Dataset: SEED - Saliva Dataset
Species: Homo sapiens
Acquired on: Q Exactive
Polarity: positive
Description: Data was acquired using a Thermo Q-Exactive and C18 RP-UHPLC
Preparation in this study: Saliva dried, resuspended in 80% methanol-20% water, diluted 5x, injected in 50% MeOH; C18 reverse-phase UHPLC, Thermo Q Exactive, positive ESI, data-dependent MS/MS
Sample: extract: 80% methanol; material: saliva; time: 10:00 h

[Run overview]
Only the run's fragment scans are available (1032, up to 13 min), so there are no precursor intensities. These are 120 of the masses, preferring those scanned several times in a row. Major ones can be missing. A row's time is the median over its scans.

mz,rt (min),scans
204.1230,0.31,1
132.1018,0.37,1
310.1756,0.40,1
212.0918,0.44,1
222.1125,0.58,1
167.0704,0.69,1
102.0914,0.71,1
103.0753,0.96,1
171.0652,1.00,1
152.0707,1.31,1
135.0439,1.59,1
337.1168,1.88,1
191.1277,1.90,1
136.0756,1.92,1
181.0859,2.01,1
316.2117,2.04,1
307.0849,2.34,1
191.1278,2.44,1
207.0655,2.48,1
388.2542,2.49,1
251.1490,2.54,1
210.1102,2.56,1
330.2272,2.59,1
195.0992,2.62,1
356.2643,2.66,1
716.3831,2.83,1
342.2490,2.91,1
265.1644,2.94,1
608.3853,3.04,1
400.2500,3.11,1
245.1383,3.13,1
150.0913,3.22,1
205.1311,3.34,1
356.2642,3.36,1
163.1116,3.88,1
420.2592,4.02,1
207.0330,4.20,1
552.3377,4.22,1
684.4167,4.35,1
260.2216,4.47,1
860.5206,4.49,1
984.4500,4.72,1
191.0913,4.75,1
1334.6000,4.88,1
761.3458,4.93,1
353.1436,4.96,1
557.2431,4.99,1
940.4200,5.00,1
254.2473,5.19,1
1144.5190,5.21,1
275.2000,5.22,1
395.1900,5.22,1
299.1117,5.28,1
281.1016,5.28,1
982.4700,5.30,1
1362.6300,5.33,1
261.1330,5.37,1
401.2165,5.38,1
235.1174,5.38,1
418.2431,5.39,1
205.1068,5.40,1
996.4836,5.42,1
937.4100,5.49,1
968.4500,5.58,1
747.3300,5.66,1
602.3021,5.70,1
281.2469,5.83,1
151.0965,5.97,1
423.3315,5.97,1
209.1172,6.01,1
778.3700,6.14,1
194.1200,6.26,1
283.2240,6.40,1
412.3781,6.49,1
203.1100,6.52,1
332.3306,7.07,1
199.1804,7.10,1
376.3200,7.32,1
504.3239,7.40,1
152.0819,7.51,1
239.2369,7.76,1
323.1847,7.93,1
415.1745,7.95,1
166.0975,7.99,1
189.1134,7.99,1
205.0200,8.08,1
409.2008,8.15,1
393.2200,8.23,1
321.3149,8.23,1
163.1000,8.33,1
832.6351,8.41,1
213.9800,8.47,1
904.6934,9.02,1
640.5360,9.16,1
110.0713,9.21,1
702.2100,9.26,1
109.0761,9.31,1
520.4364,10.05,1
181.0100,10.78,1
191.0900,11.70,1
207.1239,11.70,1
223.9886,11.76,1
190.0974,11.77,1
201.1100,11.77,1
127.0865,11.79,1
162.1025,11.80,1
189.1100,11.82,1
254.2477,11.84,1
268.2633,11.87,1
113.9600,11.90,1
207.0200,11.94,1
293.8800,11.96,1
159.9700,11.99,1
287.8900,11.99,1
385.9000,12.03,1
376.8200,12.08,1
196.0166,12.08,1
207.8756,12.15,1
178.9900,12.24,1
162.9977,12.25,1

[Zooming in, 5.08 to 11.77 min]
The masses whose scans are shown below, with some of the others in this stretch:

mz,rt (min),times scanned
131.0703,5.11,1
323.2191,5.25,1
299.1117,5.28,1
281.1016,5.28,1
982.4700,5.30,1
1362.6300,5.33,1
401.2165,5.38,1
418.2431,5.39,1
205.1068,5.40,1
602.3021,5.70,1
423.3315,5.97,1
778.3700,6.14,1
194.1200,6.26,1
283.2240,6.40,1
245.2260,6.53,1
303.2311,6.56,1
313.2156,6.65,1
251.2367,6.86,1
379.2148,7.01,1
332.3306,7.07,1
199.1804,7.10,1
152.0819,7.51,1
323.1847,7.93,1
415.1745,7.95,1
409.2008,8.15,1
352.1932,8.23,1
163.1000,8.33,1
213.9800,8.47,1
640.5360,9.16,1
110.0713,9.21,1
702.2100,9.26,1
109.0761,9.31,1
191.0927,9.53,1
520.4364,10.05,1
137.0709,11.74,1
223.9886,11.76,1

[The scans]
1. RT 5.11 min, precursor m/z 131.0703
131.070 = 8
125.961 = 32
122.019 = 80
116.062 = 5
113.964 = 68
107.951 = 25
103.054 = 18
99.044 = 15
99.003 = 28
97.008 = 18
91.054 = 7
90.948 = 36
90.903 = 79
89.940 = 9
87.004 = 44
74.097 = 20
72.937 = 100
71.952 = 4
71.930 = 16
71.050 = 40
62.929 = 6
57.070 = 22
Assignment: Ion C6H11O3+, likely [M+H]+ of C6H10O3; structure open. Much of the strong signal is not assigned to this ion.

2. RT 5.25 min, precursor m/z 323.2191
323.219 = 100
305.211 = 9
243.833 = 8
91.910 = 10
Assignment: Best ion formula, uncertain: C17H32NaO4+. This ion alone may not settle the call.

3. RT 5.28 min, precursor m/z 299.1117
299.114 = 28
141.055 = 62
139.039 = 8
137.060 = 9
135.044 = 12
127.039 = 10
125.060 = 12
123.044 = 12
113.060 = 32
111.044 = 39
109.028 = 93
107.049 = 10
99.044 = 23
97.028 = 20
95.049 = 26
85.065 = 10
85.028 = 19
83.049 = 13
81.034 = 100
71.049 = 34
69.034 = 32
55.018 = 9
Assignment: Best ion formula, uncertain: C14H19O7+.
Peak formulas, by exact mass: 55.018: C3H3O+; 69.034: C4H5O+; 71.049: C4H7O+; 81.034: C5H5O+; 83.049: C5H7O+; 85.028: C4H5O2+; 85.065: C5H9O+; 95.049: C6H7O+; 97.028: C5H5O2+; 99.044: C5H7O2+; 107.049: C7H7O+; 109.028: C6H5O2+; 111.044: C6H7O2+; 113.060: C6H9O2+; 123.044: C7H7O2+; 125.060: C7H9O2+; 127.039: C6H7O3+; 135.044: C8H7O2+; 137.060: C8H9O2+; 139.039: C7H7O3+; 141.055: C7H9O3+; 299.114: C14H19O7+ precursor

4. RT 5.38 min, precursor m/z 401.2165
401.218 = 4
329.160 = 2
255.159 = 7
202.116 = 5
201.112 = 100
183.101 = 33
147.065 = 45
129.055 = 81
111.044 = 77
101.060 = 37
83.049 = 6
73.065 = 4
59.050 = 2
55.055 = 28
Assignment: The ion is C20H33O8+. Likely class: Carboxylic acids and derivatives.
Peak formulas, by exact mass: 55.055: C4H7+; 73.065: C4H9O+; 83.049: C5H7O+; 101.060: C5H9O2+; 111.044: C6H7O2+; 129.055: C6H9O3+; 147.065: C6H11O4+; 183.101: C10H15O3+; 201.112: C10H17O4+; 255.159: C14H23O4+; 401.218: C20H33O8+ precursor

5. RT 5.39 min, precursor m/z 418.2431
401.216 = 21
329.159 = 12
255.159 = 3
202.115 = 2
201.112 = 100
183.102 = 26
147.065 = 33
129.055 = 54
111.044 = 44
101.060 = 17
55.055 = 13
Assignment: Level 3: C20H32O8 | [M+NH4]+ | (AA-BD)2 cylic or isomer | O=C1CCCCC(=O)OCCCCOC(=O)CCCCC(=O)OCCCCO1.
Peak formulas, by exact mass: 55.055: C4H7+; 101.060: C5H9O2+; 111.044: C6H7O2+; 129.055: C6H9O3+; 147.065: C6H11O4+; 183.102: C10H15O3+; 201.112: C10H17O4+; 255.159: C14H23O4+; 401.216: C20H33O8+

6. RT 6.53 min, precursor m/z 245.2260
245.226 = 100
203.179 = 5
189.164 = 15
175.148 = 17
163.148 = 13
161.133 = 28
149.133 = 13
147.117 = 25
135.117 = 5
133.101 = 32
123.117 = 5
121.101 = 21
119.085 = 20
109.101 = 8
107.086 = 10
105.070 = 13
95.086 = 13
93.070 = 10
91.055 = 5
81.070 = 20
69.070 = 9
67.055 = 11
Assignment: The ion is C18H29+.
Peak formulas, by exact mass: 67.055: C5H7+; 69.070: C5H9+; 81.070: C6H9+; 91.055: C7H7+; 93.070: C7H9+; 95.086: C7H11+; 105.070: C8H9+; 107.086: C8H11+; 109.101: C8H13+; 119.085: C9H11+; 121.101: C9H13+; 123.117: C9H15+; 133.101: C10H13+; 135.117: C10H15+; 147.117: C11H15+; 149.133: C11H17+; 161.133: C12H17+; 163.148: C12H19+; 175.148: C13H19+; 189.164: C14H21+; 203.179: C15H23+; 245.226: C18H29+ precursor

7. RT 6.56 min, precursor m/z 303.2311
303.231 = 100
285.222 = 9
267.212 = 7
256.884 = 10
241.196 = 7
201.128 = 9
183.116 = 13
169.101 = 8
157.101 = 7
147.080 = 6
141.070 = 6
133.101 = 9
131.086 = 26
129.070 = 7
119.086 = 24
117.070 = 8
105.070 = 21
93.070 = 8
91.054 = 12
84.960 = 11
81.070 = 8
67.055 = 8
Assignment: The ion is C20H31O2+.
Peak formulas, by exact mass: 67.055: C5H7+; 81.070: C6H9+; 91.054: C7H7+; 93.070: C7H9+; 105.070: C8H9+; 117.070: C9H9+; 119.086: C9H11+; 129.070: C10H9+; 131.086: C10H11+; 133.101: C10H13+; 141.070: C11H9+; 147.080: C10H11O+; 157.101: C12H13+; 201.128: C14H17O+; 241.196: C18H25+; 267.212: C20H27+; 285.222: C20H29O+; 303.231: C20H31O2+ precursor

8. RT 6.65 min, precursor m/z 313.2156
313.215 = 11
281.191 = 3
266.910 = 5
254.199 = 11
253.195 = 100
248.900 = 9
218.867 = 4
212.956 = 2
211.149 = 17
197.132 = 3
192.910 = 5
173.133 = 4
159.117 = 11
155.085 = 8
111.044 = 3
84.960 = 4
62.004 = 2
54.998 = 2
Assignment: The ion is C21H29O2+. Likely class: Prenol lipids.
Peak formulas, by exact mass: 155.085: C12H11+; 159.117: C12H15+; 211.149: C16H19+; 253.195: C19H25+; 313.215: C21H29O2+ precursor

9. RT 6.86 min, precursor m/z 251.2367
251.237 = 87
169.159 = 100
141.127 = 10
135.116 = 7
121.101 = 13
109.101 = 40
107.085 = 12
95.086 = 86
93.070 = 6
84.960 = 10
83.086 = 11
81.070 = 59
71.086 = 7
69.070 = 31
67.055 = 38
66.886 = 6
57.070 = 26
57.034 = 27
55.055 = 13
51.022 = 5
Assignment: The ion is C17H31O+.
Peak formulas, by exact mass: 51.022: C4H3+; 55.055: C4H7+; 57.034: C3H5O+; 57.070: C4H9+; 67.055: C5H7+; 69.070: C5H9+; 71.086: C5H11+; 81.070: C6H9+; 83.086: C6H11+; 93.070: C7H9+; 95.086: C7H11+; 107.085: C8H11+; 109.101: C8H13+; 121.101: C9H13+; 135.116: C10H15+; 141.127: C9H17O+; 169.159: C11H21O+; 251.237: C17H31O+ precursor

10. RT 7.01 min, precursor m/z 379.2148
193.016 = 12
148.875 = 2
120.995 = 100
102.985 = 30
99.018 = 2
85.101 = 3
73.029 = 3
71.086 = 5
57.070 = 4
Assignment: Ion C18H35O6S+, likely [M+H]+ of C18H34O6S; structure open.
Structure candidates for C18H34O6S [M+H]+, most likely first: CCCCCCCCCCCCOC(=O)CCS(=O)(=O)CCC(=O)O (in silico): 22%; something else: 78%
Peak formulas, by exact mass: 71.086: C5H11+; 102.985: C3H3O2S+; 120.995: C3H5O3S+; 193.016: C6H9O5S+

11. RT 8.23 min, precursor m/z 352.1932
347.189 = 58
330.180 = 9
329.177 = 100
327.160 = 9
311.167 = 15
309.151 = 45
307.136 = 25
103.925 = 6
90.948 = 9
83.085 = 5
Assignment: Neutral losses: C2H7N to 307.136. By mass alone: 83.085 C6H11+.

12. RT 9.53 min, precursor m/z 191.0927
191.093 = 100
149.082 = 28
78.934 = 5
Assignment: Ion C9H11N4O+, likely [M+H]+ of C9H10N4O; structure open. A better scan would help confirm this.
Peak formulas, by exact mass: 149.082: C7H9N4+; 191.093: C9H11N4O+ precursor

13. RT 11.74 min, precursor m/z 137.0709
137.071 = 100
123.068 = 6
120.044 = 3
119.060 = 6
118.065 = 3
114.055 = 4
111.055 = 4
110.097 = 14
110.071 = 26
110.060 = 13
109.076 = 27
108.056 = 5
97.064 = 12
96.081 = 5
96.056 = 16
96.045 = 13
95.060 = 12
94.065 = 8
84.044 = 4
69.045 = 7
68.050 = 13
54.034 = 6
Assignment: The ion is C7H9N2O+.
Peak formulas, by exact mass: 54.034: C3H4N+; 68.050: C4H6N+; 69.045: C3H5N2+; 84.044: C4H6NO+; 94.065: C6H8N+; 95.060: C5H7N2+; 96.045: C5H6NO+; 97.064: C6H9O+; 109.076: C6H9N2+; 110.060: C6H8NO+; 111.055: C5H7N2O+; 119.060: C7H7N2+; 120.044: C7H6NO+; 137.071: C7H9N2O+ precursor

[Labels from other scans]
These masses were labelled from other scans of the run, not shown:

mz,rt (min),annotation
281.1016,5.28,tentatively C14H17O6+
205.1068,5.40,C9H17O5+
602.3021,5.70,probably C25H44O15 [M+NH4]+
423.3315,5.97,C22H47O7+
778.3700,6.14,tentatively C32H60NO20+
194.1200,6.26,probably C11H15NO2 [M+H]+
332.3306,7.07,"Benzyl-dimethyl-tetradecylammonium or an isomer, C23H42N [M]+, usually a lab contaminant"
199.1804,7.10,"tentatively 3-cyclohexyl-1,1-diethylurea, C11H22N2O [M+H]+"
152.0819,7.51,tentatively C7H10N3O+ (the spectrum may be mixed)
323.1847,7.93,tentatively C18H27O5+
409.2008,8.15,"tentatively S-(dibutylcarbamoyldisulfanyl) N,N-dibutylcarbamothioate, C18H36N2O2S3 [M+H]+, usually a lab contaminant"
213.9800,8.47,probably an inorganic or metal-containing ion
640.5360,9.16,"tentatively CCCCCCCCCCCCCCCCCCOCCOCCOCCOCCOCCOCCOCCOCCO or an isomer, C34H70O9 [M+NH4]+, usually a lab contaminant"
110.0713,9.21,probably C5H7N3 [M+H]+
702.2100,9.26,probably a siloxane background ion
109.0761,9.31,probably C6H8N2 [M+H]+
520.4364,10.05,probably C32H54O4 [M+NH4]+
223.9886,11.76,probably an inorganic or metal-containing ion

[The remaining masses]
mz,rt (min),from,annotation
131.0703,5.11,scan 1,probably C6H10O3 [M+H]+ (the spectrum may be mixed)
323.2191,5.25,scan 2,tentatively C17H32NaO4+
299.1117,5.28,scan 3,tentatively C14H19O7+
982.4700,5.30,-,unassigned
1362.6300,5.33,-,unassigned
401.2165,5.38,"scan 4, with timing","probably [M+H]+ of the molecule that gives 418.2431 (tentatively (AA-BD)2 cylic or an isomer), usually a lab contaminant"
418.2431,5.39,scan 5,"tentatively (AA-BD)2 cylic or an isomer, C20H32O8 [M+NH4]+, usually a lab contaminant"
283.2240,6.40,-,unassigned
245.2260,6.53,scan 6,C18H29+
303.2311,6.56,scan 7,C20H31O2+
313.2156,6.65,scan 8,C21H29O2+
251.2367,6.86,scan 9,C17H31O+
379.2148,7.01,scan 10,probably C18H34O6S [M+H]+
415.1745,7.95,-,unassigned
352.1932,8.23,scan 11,unassigned
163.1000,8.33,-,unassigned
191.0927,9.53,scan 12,probably C9H10N4O [M+H]+
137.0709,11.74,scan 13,C7H9N2O+

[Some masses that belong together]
- At 5.39 min, 2 masses probably come from one molecule, tentatively (AA-BD)2 cylic or an isomer (C20H32O8), usually a lab contaminant: 418.2431 [M+NH4]+ and 401.2165 [M+H]+.